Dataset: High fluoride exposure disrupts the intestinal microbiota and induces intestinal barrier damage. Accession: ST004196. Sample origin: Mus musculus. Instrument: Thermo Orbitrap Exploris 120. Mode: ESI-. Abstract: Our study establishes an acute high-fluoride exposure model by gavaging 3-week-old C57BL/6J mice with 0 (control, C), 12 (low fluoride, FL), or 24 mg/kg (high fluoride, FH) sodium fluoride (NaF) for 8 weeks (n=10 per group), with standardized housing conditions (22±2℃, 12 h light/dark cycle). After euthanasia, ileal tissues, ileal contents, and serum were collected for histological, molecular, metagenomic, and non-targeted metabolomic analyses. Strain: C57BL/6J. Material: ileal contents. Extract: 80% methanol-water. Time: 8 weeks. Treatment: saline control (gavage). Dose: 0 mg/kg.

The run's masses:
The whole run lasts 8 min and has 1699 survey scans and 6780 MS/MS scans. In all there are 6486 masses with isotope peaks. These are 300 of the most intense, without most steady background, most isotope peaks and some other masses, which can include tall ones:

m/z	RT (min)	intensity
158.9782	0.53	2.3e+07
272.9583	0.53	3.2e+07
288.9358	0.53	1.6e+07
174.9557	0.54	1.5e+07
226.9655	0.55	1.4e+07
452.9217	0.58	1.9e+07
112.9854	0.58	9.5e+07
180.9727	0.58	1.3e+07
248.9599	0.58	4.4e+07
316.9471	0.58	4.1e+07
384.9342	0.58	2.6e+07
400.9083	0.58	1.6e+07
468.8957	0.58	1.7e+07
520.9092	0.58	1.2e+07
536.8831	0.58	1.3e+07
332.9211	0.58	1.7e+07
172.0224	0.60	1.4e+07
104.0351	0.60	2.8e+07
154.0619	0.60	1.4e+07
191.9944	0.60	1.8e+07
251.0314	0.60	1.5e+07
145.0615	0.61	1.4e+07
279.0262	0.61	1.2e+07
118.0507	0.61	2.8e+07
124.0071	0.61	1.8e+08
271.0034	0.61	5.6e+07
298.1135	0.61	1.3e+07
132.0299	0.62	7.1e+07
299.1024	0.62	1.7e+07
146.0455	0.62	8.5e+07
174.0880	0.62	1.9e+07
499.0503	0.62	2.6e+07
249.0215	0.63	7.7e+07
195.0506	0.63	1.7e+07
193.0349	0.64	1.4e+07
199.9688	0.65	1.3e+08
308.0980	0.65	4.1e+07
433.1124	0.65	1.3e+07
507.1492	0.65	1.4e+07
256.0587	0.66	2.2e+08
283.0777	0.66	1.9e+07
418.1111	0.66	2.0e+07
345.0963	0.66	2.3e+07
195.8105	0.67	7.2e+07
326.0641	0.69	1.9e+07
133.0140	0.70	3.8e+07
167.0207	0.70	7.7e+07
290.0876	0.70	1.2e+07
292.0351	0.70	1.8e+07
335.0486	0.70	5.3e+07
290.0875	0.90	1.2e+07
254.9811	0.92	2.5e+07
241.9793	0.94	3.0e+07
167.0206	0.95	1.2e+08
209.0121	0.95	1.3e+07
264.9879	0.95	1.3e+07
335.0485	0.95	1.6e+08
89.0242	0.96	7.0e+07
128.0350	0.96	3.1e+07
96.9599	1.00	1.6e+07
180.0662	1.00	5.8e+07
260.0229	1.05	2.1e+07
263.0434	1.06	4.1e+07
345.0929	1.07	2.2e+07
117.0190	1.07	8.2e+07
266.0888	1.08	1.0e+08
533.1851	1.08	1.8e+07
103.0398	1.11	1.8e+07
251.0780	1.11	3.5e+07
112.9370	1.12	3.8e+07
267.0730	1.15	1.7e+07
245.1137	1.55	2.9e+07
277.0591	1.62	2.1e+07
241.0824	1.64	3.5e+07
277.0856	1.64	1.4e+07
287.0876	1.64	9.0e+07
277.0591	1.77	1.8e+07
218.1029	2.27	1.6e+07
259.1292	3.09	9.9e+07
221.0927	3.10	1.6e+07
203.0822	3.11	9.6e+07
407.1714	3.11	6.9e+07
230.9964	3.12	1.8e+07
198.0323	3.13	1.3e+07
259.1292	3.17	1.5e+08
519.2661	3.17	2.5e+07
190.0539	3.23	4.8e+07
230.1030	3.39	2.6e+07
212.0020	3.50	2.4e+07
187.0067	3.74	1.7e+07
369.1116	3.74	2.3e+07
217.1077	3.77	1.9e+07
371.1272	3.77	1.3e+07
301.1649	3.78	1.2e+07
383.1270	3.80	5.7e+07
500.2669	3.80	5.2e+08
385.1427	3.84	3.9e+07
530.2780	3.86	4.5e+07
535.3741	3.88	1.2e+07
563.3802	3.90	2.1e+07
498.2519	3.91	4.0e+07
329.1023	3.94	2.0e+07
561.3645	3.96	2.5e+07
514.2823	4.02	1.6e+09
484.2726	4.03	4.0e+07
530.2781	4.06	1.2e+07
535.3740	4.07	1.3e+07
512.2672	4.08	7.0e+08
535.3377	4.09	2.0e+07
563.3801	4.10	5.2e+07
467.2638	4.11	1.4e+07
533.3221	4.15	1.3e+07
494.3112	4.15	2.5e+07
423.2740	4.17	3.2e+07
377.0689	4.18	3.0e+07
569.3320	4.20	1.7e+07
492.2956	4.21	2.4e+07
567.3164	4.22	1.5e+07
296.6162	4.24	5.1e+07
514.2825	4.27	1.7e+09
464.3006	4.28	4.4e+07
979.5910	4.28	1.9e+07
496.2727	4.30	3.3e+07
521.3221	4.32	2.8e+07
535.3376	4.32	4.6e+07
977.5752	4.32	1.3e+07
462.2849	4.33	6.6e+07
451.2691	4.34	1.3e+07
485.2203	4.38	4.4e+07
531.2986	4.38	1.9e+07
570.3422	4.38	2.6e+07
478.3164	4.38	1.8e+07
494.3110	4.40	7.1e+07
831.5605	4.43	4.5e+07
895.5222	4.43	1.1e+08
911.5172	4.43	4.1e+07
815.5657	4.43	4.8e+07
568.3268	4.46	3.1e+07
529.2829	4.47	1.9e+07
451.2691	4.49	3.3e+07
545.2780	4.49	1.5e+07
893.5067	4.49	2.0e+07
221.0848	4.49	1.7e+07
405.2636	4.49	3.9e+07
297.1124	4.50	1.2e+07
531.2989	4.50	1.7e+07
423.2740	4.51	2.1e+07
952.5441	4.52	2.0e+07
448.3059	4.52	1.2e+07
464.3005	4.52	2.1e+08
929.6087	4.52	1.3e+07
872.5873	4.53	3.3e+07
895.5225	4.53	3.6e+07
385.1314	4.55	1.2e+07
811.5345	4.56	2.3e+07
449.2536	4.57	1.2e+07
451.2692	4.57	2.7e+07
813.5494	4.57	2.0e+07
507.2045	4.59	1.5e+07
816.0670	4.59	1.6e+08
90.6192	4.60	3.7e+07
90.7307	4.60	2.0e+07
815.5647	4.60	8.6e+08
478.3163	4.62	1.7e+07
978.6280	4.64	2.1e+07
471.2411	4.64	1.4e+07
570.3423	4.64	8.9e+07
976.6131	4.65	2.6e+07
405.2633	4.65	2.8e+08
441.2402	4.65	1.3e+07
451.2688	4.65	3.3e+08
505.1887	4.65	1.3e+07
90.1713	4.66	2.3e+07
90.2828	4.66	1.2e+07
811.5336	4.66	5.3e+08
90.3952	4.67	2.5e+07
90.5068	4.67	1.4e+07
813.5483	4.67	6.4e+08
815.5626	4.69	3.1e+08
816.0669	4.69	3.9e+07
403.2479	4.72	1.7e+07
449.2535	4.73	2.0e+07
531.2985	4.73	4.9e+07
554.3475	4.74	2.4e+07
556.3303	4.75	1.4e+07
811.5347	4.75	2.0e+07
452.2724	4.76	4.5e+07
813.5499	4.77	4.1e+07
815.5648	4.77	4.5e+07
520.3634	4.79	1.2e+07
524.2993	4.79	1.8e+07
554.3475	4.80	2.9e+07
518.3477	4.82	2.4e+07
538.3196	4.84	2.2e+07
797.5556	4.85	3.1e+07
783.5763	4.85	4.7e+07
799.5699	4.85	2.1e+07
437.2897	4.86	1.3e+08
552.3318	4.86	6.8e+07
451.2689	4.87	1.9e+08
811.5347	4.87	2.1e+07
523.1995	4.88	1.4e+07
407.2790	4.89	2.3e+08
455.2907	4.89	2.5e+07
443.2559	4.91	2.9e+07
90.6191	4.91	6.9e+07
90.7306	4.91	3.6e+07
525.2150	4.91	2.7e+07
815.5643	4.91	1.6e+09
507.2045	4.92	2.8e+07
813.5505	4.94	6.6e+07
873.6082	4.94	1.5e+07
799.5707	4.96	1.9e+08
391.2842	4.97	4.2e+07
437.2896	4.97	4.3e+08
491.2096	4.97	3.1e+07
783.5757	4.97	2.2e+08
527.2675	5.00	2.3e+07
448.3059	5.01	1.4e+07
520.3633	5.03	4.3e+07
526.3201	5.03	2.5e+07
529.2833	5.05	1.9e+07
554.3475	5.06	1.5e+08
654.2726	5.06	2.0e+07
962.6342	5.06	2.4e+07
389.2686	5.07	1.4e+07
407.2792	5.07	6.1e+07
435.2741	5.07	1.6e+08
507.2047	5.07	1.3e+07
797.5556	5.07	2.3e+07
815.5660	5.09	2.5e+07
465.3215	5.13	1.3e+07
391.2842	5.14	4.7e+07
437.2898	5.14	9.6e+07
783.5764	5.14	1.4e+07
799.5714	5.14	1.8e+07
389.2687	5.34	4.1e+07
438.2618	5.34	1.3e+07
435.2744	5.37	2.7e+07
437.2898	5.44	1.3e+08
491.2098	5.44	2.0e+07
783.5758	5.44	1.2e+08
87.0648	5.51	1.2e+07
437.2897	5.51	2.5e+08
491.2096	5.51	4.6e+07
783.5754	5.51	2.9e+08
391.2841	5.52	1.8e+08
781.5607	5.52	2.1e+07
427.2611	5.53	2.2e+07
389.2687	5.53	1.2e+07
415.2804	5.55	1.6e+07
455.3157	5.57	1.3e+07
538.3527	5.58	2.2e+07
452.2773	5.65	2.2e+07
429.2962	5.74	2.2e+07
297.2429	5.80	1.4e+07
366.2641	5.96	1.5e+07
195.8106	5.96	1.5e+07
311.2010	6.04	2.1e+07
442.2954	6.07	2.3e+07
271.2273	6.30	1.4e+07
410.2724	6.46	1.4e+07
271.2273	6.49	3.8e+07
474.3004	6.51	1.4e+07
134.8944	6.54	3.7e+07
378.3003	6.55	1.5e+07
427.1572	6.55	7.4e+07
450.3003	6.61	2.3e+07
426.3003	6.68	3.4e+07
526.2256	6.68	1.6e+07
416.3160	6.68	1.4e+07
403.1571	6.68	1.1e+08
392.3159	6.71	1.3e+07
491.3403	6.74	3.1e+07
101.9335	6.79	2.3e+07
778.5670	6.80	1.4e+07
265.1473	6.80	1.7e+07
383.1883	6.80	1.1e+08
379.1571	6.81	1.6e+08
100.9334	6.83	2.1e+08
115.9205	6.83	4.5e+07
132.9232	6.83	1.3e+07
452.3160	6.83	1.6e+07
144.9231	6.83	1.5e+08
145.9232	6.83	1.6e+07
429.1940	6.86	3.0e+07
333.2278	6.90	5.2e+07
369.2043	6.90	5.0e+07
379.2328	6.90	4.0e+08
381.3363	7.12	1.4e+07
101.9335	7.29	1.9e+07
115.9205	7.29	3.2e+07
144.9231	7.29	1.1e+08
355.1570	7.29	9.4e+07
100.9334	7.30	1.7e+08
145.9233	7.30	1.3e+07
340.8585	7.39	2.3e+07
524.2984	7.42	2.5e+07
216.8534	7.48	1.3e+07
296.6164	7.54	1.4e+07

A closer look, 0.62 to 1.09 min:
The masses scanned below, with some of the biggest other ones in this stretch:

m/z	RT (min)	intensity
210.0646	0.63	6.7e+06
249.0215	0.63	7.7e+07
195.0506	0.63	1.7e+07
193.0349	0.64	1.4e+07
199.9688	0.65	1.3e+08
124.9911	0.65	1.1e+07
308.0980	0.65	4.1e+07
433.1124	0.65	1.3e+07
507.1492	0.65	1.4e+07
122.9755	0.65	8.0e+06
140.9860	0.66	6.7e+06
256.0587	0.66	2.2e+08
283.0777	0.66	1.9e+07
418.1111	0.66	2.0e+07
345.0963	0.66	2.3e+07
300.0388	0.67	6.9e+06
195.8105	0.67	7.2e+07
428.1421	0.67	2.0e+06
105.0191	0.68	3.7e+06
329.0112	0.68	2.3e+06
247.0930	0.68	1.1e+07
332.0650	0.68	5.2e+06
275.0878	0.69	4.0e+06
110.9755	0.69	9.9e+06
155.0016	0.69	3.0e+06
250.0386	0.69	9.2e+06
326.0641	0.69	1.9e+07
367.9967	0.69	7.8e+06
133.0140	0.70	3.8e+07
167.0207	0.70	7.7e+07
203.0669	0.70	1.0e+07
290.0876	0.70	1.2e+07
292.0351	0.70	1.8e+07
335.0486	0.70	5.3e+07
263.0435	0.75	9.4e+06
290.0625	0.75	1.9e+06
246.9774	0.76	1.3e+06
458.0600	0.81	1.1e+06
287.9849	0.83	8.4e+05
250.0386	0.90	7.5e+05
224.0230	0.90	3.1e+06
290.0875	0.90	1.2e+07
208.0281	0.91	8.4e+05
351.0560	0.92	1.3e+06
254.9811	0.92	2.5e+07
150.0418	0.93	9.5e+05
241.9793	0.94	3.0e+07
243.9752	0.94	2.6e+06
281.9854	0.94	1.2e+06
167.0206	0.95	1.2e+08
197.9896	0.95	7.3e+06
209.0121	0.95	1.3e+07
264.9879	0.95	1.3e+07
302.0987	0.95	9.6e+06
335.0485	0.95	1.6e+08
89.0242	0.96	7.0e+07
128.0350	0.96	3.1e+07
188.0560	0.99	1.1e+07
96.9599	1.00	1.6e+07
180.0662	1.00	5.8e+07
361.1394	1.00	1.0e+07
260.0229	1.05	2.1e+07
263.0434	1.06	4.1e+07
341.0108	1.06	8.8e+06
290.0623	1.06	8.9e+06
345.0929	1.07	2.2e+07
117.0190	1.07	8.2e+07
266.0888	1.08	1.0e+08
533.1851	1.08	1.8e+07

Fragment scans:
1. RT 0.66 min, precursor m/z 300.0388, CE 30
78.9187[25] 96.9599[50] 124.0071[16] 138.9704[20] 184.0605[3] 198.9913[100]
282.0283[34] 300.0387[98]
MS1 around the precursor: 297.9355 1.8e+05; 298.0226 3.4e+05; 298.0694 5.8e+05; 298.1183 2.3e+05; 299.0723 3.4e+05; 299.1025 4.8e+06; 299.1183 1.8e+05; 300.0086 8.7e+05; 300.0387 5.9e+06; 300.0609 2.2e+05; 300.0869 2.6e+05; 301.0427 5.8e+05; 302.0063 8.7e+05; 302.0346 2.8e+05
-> Ion C8H14NO9S-, likely [M-H]- of C8H15NO9S; structure open.
Candidates for C8H15NO9S [M-H]-, with the chance of each:
- N-Acetylglucosamine 6-sulfate, CC(=O)NC1C(O)OC(COS(=O)(=O)O)C(O)C1O: 47%
- CC(=O)NC1C(O)OC(CO)C(OS(=O)(=O)O)C1O: 11%
- N-Acetylgalactosamine 6-sulfate, CC(=O)NC(C=O)C(O)C(O)C(O)COS(=O)(=O)O: 8%
- N-acetyl-d-galactosamine 4-sulfate, CC(=O)NC(C=O)C(O)C(OS(=O)(=O)O)C(O)CO: 4%
- CC(=O)C(=O)C(N)C(O)C(O)C(O)COS(=O)(=O)O: 4%
- other: 26%
Peak formulas, by exact mass:
- 96.9599 = HO4S-
- 124.0071 = C2H6NO3S-
- 138.9704 = C2H3O5S-
- 198.9913 = C4H7O7S-
- 282.0283 = C8H12NO8S- (loss of H2O)
- 300.0387 = C8H14NO9S- (precursor)

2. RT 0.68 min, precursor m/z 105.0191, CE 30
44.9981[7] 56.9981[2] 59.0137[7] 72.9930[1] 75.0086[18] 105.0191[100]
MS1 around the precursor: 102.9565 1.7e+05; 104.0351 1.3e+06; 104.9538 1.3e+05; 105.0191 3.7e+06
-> Ion formula C3H5O4-; adduct and structure open.
Peak formulas, by exact mass:
- 44.9981 = CHO2- (loss of C2H4O2)
- 56.9981 = C2HO2- (loss of CH4O2)
- 59.0137 = C2H3O2- (loss of CH2O2)
- 75.0086 = C2H3O3- (loss of CH2O)
- 105.0191 = C3H5O4- (precursor)

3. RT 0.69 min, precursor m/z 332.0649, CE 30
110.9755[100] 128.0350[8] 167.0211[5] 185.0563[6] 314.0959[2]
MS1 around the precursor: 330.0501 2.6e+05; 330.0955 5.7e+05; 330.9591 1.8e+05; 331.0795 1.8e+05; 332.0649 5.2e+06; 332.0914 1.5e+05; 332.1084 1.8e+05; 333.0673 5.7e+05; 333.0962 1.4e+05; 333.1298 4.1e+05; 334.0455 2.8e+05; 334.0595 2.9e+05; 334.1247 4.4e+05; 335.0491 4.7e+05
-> Tentative composition C9H18NO10S-. Another ion of the same compound would help confirm this.
Peak formulas, by exact mass:
- 110.9755 = CH3O4S-
- 128.0350 = C5H6NO3-

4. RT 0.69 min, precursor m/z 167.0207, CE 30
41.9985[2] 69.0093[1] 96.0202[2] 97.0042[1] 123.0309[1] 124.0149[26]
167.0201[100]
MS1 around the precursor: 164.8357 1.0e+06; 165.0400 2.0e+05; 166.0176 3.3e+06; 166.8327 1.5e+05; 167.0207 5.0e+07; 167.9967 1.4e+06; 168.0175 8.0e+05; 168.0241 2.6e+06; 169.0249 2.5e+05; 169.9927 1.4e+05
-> Ion formula C5H3N4O3-; adduct and structure open.
Peak formulas, by exact mass:
- 41.9985 = CNO-
- 96.0202 = C3H2N3O- (loss of C2HNO2)
- 124.0149 = C4H2N3O2- (loss of HNCO)
- 167.0201 = C5H3N4O3- (precursor)

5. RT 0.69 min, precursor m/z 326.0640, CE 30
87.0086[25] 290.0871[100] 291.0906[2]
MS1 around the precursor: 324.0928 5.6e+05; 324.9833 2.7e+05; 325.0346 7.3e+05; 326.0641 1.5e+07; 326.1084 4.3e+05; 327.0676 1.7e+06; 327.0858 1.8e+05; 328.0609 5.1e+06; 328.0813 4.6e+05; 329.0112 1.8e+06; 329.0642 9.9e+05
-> Ion C11H17ClNO8-, likely [M+Cl]- of C11H17NO8; structure open.
Candidates for C11H17NO8 [M+Cl]-, with the chance of each:
- 5-N-Acetyl-2-deoxy-2,3-didehydro-neuraminic acid, CC(=O)NC1C(O)C=C(C(=O)O)OC1C(O)C(O)CO: 47%
- N-acetyl-2,7-anhydro-alpha-neuraminic acid, CC(=O)NC1C(O)CC2(C(=O)O)OC(C(O)CO)C1O2: 13%
- CC(=O)NC1C2CC(O)(C(=O)O)OC1C(O)C(CO)O2: 7%
- CC(=O)NC1C(O)CC2(O)OC1C(C(O)CO)OC2=O: 4%
- other: 29%
Peak formulas, by exact mass:
- 87.0086 = C3H3O3-
- 290.0871 = C11H16NO8- (loss of HCl)

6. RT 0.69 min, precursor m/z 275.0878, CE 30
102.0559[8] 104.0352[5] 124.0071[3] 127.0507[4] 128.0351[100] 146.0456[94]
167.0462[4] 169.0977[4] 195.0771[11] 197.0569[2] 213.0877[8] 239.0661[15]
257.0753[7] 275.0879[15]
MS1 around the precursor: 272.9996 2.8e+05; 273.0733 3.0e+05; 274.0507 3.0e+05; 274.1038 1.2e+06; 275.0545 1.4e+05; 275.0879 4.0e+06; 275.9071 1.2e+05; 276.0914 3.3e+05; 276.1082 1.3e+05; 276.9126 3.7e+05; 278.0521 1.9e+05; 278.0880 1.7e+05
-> Ion formula C10H15N2O7-; adduct and structure open.
Peak formulas, by exact mass:
- 102.0559 = C4H8NO2-
- 104.0352 = C3H6NO3-
- 128.0351 = C5H6NO3-
- 146.0456 = C5H8NO4-
- 195.0771 = C9H11N2O3- (loss of CH4O4)
- 213.0877 = C9H13N2O4- (loss of CH2O3)
- 239.0661 = C10H11N2O5- (loss of 2 H2O)
- 275.0879 = C10H15N2O7- (precursor)

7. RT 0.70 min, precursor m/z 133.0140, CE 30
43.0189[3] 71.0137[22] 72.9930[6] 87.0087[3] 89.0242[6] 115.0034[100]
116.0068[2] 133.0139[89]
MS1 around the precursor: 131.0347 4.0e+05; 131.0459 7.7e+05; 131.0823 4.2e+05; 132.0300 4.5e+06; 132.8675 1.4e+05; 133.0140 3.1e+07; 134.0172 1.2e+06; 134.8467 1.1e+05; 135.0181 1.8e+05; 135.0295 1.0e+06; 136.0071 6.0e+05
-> [M-H]-, C4H6O5, O=C(O)CC(O)C(=O)O, Malic acid [level 2].
Peak formulas, by exact mass:
- 43.0189 = C2H3O- (loss of C2H2O4)
- 71.0137 = C3H3O2- (loss of CH2O3)
- 72.9930 = C2HO3- (loss of C2H4O2)
- 87.0087 = C3H3O3- (loss of CH2O2)
- 89.0242 = C3H5O3- (loss of CO2)
- 115.0034 = C4H3O4- (loss of H2O)
- 133.0139 = C4H5O5- (precursor)

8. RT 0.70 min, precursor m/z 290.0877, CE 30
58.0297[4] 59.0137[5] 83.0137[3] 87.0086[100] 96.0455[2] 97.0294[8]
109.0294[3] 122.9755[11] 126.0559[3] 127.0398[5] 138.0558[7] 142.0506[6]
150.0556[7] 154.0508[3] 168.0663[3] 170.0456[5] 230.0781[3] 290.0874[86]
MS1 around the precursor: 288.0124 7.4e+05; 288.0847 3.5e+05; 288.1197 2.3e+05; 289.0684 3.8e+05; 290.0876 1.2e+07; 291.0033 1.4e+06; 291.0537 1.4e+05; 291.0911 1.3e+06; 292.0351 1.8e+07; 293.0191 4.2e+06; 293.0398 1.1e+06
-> Elutes with scan 5, and the two masses fit one molecule, C11H17NO8, as [M+Cl]- there and [M-H]- here. The ion is then C11H16NO8-.
Peak formulas, by exact mass:
- 59.0137 = C2H3O2-
- 87.0086 = C3H3O3-
- 97.0294 = C5H5O2-
- 127.0398 = C6H7O3-
- 138.0558 = C7H8NO2-
- 142.0506 = C6H8NO3-
- 150.0556 = C8H8NO2-
- 170.0456 = C7H8NO4-
- 290.0874 = C11H16NO8- (precursor)

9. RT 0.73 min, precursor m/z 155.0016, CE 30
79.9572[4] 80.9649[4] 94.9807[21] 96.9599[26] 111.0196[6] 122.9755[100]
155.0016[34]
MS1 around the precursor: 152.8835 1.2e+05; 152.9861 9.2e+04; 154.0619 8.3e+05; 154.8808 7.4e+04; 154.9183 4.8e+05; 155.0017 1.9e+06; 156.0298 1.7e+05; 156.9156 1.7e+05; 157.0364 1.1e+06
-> Ion formula C3H7O5S-; adduct and structure open. Likely class: Organic sulfonic acids and derivatives.
Peak formulas, by exact mass:
- 94.9807 = CH3O3S- (loss of C2H4O2)
- 96.9599 = HO4S- (loss of C3H6O)
- 122.9755 = C2H3O4S- (loss of CH4O)
- 155.0016 = C3H7O5S- (precursor)

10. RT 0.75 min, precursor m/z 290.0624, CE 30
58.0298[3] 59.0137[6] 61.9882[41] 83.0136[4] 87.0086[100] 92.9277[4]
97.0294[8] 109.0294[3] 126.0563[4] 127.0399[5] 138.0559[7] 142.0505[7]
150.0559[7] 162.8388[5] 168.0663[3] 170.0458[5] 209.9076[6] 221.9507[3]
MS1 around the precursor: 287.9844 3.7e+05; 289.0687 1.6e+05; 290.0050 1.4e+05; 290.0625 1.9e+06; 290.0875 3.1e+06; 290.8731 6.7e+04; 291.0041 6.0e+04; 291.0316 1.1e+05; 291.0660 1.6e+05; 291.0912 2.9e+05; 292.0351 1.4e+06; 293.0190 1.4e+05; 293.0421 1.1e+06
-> Formula candidates: C9H12N3O8-, score 0.96. If C9H12N3O8-: assigned ions: 170.0458 C7H8NO4-, 150.0559 C8H8NO2-, 142.0505 C6H8NO3-, 138.0559 C7H8NO2-, 127.0399 C6H7O3-, 97.0294 C5H5O2-, 87.0086 C3H3O3-, 59.0137 C2H3O2-. The spectrum may be mixed.

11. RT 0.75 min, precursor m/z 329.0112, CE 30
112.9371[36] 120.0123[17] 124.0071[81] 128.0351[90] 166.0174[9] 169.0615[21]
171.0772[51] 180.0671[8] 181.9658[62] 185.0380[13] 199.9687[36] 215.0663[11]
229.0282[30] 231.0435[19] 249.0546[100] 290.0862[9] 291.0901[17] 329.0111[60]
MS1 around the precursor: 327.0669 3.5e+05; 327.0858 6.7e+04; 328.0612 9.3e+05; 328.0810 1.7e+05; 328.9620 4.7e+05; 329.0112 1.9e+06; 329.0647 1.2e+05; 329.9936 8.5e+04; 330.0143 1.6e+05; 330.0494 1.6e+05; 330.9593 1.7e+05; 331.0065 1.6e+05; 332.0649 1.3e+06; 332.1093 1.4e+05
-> Ion C8H13N2O8S2-, likely [M-H]- of C8H14N2O8S2; structure open.
Candidates for C8H14N2O8S2 [M-H]-, with the chance of each:
- NC(CCC(=O)NC(CSS(=O)(=O)O)C(=O)O)C(=O)O (in silico): 22%
- NC(CSS(=O)(=O)O)C(=O)NC(CCC(=O)O)C(=O)O: 3%
- other: 75%
Peak formulas, by exact mass:
- 112.9371 = HO3S2-
- 120.0123 = C3H6NO2S-
- 124.0071 = C2H6NO3S-
- 128.0351 = C5H6NO3-
- 166.0174 = C4H8NO4S-
- 169.0615 = C7H9N2O3-
- 171.0772 = C7H11N2O3-
- 185.0380 = C7H9N2O2S-
- 199.9687 = C3H6NO5S2-
- 215.0663 = C8H11N2O5-
- 229.0282 = C8H9N2O4S-
- 231.0435 = C8H11N2O4S- (loss of H2O4S)
- 249.0546 = C8H13N2O5S- (loss of SO3)
- 329.0111 = C8H13N2O8S2- (precursor)

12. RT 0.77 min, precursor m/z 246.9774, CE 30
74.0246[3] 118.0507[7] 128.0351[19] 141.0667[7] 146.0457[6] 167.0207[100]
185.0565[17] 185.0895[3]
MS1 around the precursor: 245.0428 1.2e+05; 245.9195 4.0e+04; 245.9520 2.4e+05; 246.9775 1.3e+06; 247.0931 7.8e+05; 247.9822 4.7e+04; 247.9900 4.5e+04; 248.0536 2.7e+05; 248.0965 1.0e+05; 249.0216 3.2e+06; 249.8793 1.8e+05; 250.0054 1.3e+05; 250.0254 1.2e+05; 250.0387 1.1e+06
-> Ion formula C5H3N4O6S-; adduct and structure open.
Peak formulas, by exact mass:
- 167.0207 = C5H3N4O3- (loss of SO3)

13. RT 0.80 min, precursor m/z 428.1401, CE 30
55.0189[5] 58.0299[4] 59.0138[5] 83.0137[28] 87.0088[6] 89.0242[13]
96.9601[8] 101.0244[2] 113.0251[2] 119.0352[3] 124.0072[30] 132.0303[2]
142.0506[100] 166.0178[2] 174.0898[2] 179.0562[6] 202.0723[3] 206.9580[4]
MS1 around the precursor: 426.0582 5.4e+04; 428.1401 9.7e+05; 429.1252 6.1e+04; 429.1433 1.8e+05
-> [M+HCOO]- of C14H25NO11; a weak lead is Glycan Lacto-N-biose, CC(=O)NC1C(O)OC(CO)C(O)C1OC1OC(CO)C(O)C(O)C1O or something close to it. Likely class: Organooxygen compounds.
Peak formulas, by exact mass:
- 55.0189 = C3H3O-
- 58.0299 = C2H4NO-
- 59.0138 = C2H3O2-
- 83.0137 = C4H3O2-
- 87.0088 = C3H3O3-
- 89.0242 = C3H5O3-
- 142.0506 = C6H8NO3-
- 179.0562 = C6H11O6-

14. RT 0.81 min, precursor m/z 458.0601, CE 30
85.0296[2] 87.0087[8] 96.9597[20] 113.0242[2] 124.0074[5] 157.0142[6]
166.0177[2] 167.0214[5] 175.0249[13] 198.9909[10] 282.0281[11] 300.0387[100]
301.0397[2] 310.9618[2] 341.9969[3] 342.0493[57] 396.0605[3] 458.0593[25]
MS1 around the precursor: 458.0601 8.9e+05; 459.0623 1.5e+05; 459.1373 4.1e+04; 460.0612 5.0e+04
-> Ion C14H20NO14S-, likely [M-H]- of C14H21NO14S; structure open.
Candidates for C14H21NO14S [M-H]-, with the chance of each:
- 4-deoxy-Delta(4)-GlcpA-(1->3)-GalpNAc6S, CC(=O)NC1C(O)OC(COS(=O)(=O)O)C(O)C1OC1OC(C(=O)O)=CC(O)C1O: 14%
- CC(=O)NC1C(O)OC(CO)C(OS(=O)(=O)O)C1OC1OC(C(=O)O)=CC(O)C1O: 10%
- CC(=O)NC(C=O)C(OC1OC(C(=O)O)=CC(O)C1O)C(OS(=O)(=O)O)C(O)CO: 6%
- CC(=O)NC(C=O)C(OC1OC(C(=O)O)=CC(O)C1O)C(O)C(O)COS(=O)(=O)O: 5%
- CC(=O)NC1C(O)OC(COS(=O)(=O)O)C(OC2OC(C(=O)O)=CC(O)C2O)C1O: 3%
- other: 62%
Peak formulas, by exact mass:
- 87.0087 = C3H3O3-
- 96.9597 = HO4S-
- 124.0074 = C2H6NO3S-
- 157.0142 = C6H5O5-
- 175.0249 = C6H7O6-
- 198.9909 = C4H7O7S-
- 282.0281 = C8H12NO8S-
- 300.0387 = C8H14NO9S-
- 342.0493 = C10H16NO10S-
- 458.0593 = C14H20NO14S- (precursor)

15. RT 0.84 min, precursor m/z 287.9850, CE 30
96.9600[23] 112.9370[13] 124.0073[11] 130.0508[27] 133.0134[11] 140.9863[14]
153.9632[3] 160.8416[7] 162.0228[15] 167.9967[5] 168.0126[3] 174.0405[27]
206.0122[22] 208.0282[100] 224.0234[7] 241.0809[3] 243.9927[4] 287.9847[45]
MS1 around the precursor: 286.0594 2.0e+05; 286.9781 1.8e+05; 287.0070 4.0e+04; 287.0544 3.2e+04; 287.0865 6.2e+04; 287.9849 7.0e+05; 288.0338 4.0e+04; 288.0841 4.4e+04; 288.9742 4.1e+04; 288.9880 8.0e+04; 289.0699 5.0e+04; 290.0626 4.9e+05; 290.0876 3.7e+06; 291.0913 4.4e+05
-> Tentative composition C6H10NO8S2-.
Peak formulas, by exact mass:
- 96.9600 = HO4S-
- 112.9370 = HO3S2-
- 124.0073 = C2H6NO3S-
- 130.0508 = C5H8NO3-
- 133.0134 = C4H5O5-
- 140.9863 = C2H5O5S-
- 162.0228 = C5H8NO3S-
- 167.9967 = C3H6NO5S-
- 174.0405 = C6H8NO5-
- 206.0122 = C6H8NO5S- (loss of H2O3S)
- 208.0282 = C6H10NO5S- (loss of SO3)
- 224.0234 = C6H10NO6S- (loss of O2S)
- 287.9847 = C6H10NO8S2- (precursor)

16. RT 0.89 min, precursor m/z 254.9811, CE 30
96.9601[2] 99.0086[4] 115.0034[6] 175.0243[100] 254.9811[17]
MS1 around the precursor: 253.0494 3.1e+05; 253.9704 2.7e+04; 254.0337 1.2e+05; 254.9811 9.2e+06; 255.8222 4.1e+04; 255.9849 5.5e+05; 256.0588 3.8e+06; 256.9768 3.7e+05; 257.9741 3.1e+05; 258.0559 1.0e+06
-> Ion C6H7O9S-, likely [M-H]- of C6H8O9S; structure open.
Candidates for C6H8O9S [M-H]-, with the chance of each:
- ascorbic acid 2-sulfate, O=C1OC(C(O)CO)C(O)=C1OS(=O)(=O)O: 26%
- Ascorbic acid 3-sulfate, O=C1OC(C(O)CO)C(OS(=O)(=O)O)=C1O: 8%
- other: 66%
Peak formulas, by exact mass:
- 115.0034 = C4H3O4-
- 175.0243 = C6H7O6- (loss of SO3)
- 254.9811 = C6H7O9S- (precursor)

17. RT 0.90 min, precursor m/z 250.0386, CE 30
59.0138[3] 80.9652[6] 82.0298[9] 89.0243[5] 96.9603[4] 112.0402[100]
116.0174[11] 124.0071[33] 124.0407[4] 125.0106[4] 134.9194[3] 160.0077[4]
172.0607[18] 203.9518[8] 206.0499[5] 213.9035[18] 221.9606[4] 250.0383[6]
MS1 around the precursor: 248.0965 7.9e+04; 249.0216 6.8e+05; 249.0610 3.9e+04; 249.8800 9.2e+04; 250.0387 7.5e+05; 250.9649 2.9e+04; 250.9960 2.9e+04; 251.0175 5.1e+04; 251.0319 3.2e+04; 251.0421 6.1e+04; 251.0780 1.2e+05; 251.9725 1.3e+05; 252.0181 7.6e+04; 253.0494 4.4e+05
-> Ion C8H12NO6S-, likely [M-H]- of C8H13NO6S; structure open.
Peak formulas, by exact mass:
- 80.9652 = HO3S-
- 82.0298 = C4H4NO-
- 89.0243 = C3H5O3-
- 96.9603 = HO4S-
- 112.0402 = C5H6NO2-
- 116.0174 = C4H6NOS-
- 124.0071 = C2H6NO3S-
- 160.0077 = C5H6NO3S- (loss of C3H6O3)
- 172.0607 = C7H10NO4- (loss of CH2O2S)
- 250.0383 = C8H12NO6S- (precursor)

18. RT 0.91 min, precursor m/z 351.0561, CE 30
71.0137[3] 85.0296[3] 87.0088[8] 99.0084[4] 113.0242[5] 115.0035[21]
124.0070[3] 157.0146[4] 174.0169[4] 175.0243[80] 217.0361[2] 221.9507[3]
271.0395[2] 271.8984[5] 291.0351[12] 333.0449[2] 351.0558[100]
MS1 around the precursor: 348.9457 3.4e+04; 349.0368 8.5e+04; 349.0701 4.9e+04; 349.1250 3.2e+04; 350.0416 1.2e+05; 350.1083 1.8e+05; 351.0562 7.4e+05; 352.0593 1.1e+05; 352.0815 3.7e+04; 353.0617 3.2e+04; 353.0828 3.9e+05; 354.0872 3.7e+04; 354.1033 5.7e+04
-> Ion formula C12H15O12-; adduct and structure open. Likely class: Dihydrofurans.
Peak formulas, by exact mass:
- 87.0088 = C3H3O3-
- 99.0084 = C4H3O3-
- 113.0242 = C5H5O3-
- 115.0035 = C4H3O4-
- 157.0146 = C6H5O5-
- 175.0243 = C6H7O6-
- 291.0351 = C10H11O10- (loss of C2H4O2)
- 351.0558 = C12H15O12- (precursor)

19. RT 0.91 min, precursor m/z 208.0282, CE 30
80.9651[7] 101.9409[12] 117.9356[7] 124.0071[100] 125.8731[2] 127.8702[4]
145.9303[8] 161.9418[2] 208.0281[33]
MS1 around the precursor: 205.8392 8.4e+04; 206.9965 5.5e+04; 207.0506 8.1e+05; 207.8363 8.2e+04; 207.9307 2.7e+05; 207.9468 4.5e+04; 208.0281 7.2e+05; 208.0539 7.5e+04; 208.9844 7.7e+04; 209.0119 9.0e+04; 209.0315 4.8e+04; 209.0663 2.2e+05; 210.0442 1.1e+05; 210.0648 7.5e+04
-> Ion C6H10NO5S-, likely [M-H]- of C6H11NO5S; structure open.
Peak formulas, by exact mass:
- 80.9651 = HO3S-
- 124.0071 = C2H6NO3S- (loss of C4H4O2)
- 208.0281 = C6H10NO5S- (precursor)

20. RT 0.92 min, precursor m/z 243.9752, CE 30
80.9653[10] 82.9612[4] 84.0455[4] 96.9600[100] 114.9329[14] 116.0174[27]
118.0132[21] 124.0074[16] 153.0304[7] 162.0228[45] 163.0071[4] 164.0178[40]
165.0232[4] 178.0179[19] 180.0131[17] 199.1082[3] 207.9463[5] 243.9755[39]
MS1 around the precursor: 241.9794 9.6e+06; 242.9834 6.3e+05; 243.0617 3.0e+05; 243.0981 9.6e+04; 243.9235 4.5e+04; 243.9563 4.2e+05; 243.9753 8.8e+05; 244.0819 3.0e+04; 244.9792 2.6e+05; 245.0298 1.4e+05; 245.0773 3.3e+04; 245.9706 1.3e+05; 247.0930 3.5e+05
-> Losses from the precursor: SO3 to 164.0178, C5H7NO3 to 114.9329.

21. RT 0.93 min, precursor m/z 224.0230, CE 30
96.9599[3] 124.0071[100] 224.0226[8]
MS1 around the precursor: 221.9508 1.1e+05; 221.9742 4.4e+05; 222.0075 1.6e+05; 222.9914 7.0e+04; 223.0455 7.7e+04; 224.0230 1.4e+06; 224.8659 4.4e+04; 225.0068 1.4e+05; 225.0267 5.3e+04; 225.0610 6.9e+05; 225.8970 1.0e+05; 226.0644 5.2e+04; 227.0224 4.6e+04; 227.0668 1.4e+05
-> Ion C6H10NO6S-, likely [M-H]- of C6H11NO6S; structure open.
Candidates for C6H11NO6S [M-H]-, with the chance of each:
- succinoyltaurine, O=C(O)CCC(=O)NCCS(=O)(=O)O: 7%
- O=CC(O)CC(=O)NCCS(=O)(=O)O (in silico): 7%
- other: 86%
Peak formulas, by exact mass:
- 124.0071 = C2H6NO3S-
- 224.0226 = C6H10NO6S- (precursor)

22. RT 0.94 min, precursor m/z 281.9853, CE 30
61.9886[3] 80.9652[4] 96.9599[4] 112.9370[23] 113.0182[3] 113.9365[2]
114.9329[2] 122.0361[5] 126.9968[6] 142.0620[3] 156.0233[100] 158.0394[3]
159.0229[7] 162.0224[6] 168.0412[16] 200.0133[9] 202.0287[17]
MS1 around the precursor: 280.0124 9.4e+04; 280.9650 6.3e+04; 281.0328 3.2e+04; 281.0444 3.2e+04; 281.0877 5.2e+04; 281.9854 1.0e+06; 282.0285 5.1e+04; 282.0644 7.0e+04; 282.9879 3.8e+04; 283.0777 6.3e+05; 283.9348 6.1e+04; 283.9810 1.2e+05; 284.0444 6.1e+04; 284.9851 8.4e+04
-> Tentative composition C6H8N3O6S2-.
Peak formulas, by exact mass:
- 112.9370 = HO3S2-
- 122.0361 = C5H4N3O-
- 126.9968 = C4H3N2OS-
- 156.0233 = C5H6N3OS-
- 159.0229 = C5H7N2O2S-
- 162.0224 = C5H8NO3S-
- 168.0412 = C6H6N3O3-
- 200.0133 = C6H6N3O3S- (loss of H2O3S)
- 202.0287 = C6H8N3O3S- (loss of SO3)

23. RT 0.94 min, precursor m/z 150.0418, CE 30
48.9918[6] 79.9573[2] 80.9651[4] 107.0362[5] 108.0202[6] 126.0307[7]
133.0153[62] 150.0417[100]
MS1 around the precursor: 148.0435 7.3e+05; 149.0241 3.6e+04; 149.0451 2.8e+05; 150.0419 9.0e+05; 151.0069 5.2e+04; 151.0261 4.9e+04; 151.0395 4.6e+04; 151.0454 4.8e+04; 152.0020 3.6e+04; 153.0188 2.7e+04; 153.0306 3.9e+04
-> C5H5N5O, seen as [M-H]-. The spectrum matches guanine, c1nc2c(O)nc(=N)[nH]c2[nH]1 (MSI level 2).
Peak formulas, by exact mass:
- 107.0362 = C4H3N4- (loss of HNCO)
- 108.0202 = C4H2N3O- (loss of CH2N2)
- 150.0417 = C5H4N5O- (precursor)

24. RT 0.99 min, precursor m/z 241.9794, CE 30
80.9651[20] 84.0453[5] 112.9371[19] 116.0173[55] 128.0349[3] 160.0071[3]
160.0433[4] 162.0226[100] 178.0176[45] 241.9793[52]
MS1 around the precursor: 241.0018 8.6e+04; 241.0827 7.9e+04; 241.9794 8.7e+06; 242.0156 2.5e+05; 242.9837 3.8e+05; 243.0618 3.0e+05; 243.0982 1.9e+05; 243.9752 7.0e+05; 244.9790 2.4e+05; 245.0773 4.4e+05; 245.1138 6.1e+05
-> Ion C5H8NO6S2-, likely [M-H]- of C5H9NO6S2; structure open. Likely class: Carboxylic acids and derivatives.
Candidates for C5H9NO6S2 [M-H]-, with the chance of each:
- CC(=O)NC(CSS(=O)(=O)O)C(=O)O (in silico): 22%
- other: 78%
Peak formulas, by exact mass:
- 80.9651 = HO3S-
- 84.0453 = C4H6NO-
- 112.9371 = HO3S2-
- 116.0173 = C4H6NOS-
- 162.0226 = C5H8NO3S- (loss of SO3)
- 178.0176 = C5H8NO4S- (loss of O2S)
- 241.9793 = C5H8NO6S2- (precursor)

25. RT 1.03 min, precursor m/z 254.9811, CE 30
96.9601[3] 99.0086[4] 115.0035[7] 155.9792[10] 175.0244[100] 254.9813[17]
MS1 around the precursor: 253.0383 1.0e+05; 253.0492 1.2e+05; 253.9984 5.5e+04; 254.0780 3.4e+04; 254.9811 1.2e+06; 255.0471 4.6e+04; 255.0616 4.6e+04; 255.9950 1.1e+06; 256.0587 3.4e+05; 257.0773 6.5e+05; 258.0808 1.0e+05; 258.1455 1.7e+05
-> Ion C6H7O9S-, likely [M-H]- of C6H8O9S; structure open.
Candidates for C6H8O9S [M-H]-, with the chance of each:
- ascorbic acid 2-sulfate, O=C1OC(C(O)CO)C(O)=C1OS(=O)(=O)O: 26%
- Ascorbic acid 3-sulfate, O=C1OC(C(O)CO)C(OS(=O)(=O)O)=C1O: 8%
- other: 66%
Peak formulas, by exact mass:
- 115.0035 = C4H3O4-
- 175.0244 = C6H7O6- (loss of SO3)
- 254.9813 = C6H7O9S- (precursor)

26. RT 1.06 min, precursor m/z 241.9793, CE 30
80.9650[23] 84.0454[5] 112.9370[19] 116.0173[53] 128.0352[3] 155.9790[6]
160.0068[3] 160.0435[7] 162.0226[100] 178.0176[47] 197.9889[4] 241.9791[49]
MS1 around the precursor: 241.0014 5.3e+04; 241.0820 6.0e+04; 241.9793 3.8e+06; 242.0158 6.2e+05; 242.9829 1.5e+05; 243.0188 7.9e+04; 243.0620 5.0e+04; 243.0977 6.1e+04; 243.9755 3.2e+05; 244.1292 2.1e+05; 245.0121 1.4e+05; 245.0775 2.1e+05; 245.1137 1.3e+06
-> Ion C5H8NO6S2-, likely [M-H]- of C5H9NO6S2; structure open.
Candidates for C5H9NO6S2 [M-H]-, with the chance of each:
- CC(=O)NC(CSS(=O)(=O)O)C(=O)O (in silico): 22%
- other: 78%
Peak formulas, by exact mass:
- 80.9650 = HO3S-
- 84.0454 = C4H6NO-
- 112.9370 = HO3S2-
- 116.0173 = C4H6NOS-
- 155.9790 = C2H6NO3S2- (loss of C3H2O3)
- 162.0226 = C5H8NO3S- (loss of SO3)
- 178.0176 = C5H8NO4S- (loss of O2S)
- 197.9889 = C4H8NO4S2- (loss of CO2)
- 241.9791 = C5H8NO6S2- (precursor)

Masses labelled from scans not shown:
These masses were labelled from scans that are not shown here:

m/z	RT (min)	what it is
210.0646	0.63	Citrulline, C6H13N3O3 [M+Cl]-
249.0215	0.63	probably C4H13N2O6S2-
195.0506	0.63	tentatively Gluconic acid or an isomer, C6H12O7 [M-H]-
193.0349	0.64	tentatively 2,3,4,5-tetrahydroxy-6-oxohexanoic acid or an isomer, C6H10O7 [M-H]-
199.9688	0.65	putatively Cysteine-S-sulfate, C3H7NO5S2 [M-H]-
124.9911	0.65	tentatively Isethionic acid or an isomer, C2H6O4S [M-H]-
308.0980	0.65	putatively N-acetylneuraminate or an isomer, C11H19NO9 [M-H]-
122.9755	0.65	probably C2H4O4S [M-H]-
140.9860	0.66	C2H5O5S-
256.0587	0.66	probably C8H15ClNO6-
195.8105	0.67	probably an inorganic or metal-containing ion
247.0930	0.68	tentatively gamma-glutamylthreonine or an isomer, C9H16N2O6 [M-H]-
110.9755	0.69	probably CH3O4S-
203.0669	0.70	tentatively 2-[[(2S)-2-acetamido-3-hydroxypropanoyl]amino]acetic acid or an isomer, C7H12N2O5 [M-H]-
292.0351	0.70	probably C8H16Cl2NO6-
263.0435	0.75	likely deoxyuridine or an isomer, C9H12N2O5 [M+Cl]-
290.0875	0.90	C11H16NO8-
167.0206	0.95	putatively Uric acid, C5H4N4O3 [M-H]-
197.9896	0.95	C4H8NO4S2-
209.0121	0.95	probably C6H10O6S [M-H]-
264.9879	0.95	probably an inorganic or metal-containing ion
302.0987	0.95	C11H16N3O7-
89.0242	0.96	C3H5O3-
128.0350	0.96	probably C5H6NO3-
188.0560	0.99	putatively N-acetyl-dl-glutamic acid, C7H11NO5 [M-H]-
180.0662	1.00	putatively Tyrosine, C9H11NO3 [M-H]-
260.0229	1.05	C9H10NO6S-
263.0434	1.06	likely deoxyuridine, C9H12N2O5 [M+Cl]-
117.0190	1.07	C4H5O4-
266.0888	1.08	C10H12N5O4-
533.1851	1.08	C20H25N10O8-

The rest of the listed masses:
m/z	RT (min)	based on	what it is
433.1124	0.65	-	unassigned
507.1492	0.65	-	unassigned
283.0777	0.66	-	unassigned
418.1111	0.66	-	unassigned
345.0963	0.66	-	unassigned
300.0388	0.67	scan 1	probably C8H15NO9S [M-H]-
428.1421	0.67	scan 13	tentatively Glycan Lacto-N-biose or an isomer, C14H25NO11 [M+HCOO]-
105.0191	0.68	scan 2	C3H5O4-
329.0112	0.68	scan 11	probably C8H14N2O8S2 [M-H]-
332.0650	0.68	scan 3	tentatively C9H18NO10S-
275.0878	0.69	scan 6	C10H15N2O7-
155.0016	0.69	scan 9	C3H7O5S-
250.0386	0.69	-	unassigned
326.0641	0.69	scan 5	probably C11H17NO8 [M+Cl]-
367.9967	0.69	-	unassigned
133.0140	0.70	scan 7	putatively Malic acid, C4H6O5 [M-H]-
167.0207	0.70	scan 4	C5H3N4O3-
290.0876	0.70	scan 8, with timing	probably [M-H]- of the molecule that gives 326.0641 (C11H17NO8)
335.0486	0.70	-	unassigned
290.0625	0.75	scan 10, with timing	probably [M+NO3]- of the molecule that gives 263.0435 (likely deoxyuridine or an isomer)
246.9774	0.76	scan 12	C5H3N4O6S-
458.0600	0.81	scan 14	probably C14H21NO14S [M-H]-
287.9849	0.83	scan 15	tentatively C6H10NO8S2-
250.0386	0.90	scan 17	probably C8H13NO6S [M-H]-
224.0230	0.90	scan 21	probably C6H11NO6S [M-H]-
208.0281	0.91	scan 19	probably C6H11NO5S [M-H]-
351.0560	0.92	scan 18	C12H15O12-
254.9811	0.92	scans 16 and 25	probably C6H8O9S [M-H]-
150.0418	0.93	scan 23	putatively guanine, C5H5N5O [M-H]-
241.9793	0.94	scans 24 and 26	probably C5H9NO6S2 [M-H]-
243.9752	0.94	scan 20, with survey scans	probably an isotope peak of 241.9793
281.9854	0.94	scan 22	tentatively C6H8N3O6S2-
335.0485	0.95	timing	probably [2M-H]- of the molecule that gives 167.0206 (putatively Uric acid)
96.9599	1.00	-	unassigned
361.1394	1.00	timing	probably [2M-H]- of the molecule that gives 180.0662 (putatively Tyrosine)
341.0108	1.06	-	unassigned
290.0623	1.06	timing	probably [M+NO3]- of the molecule that gives 263.0434 (likely deoxyuridine)
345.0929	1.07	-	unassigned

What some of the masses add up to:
- At 0.69 min, 2 masses probably come from one molecule, C11H17NO8: 326.0641 [M+Cl]- and 290.0876 [M-H]-.
- At 0.75 min, 2 masses probably come from one molecule, likely deoxyuridine or an isomer (C9H12N2O5): 263.0435 [M+Cl]- and 290.0625 [M+NO3]-.
- At 0.95 min, 2 masses probably come from one molecule, putatively Uric acid (C5H4N4O3): 167.0206 [M-H]- and 335.0485 [2M-H]-.
- At 1.00 min, 2 masses probably come from one molecule, putatively Tyrosine (C9H11NO3): 180.0662 [M-H]- and 361.1394 [2M-H]-.
- At 1.06 min, 2 masses probably come from one molecule, likely deoxyuridine (C9H12N2O5): 263.0434 [M+Cl]- and 290.0623 [M+NO3]-.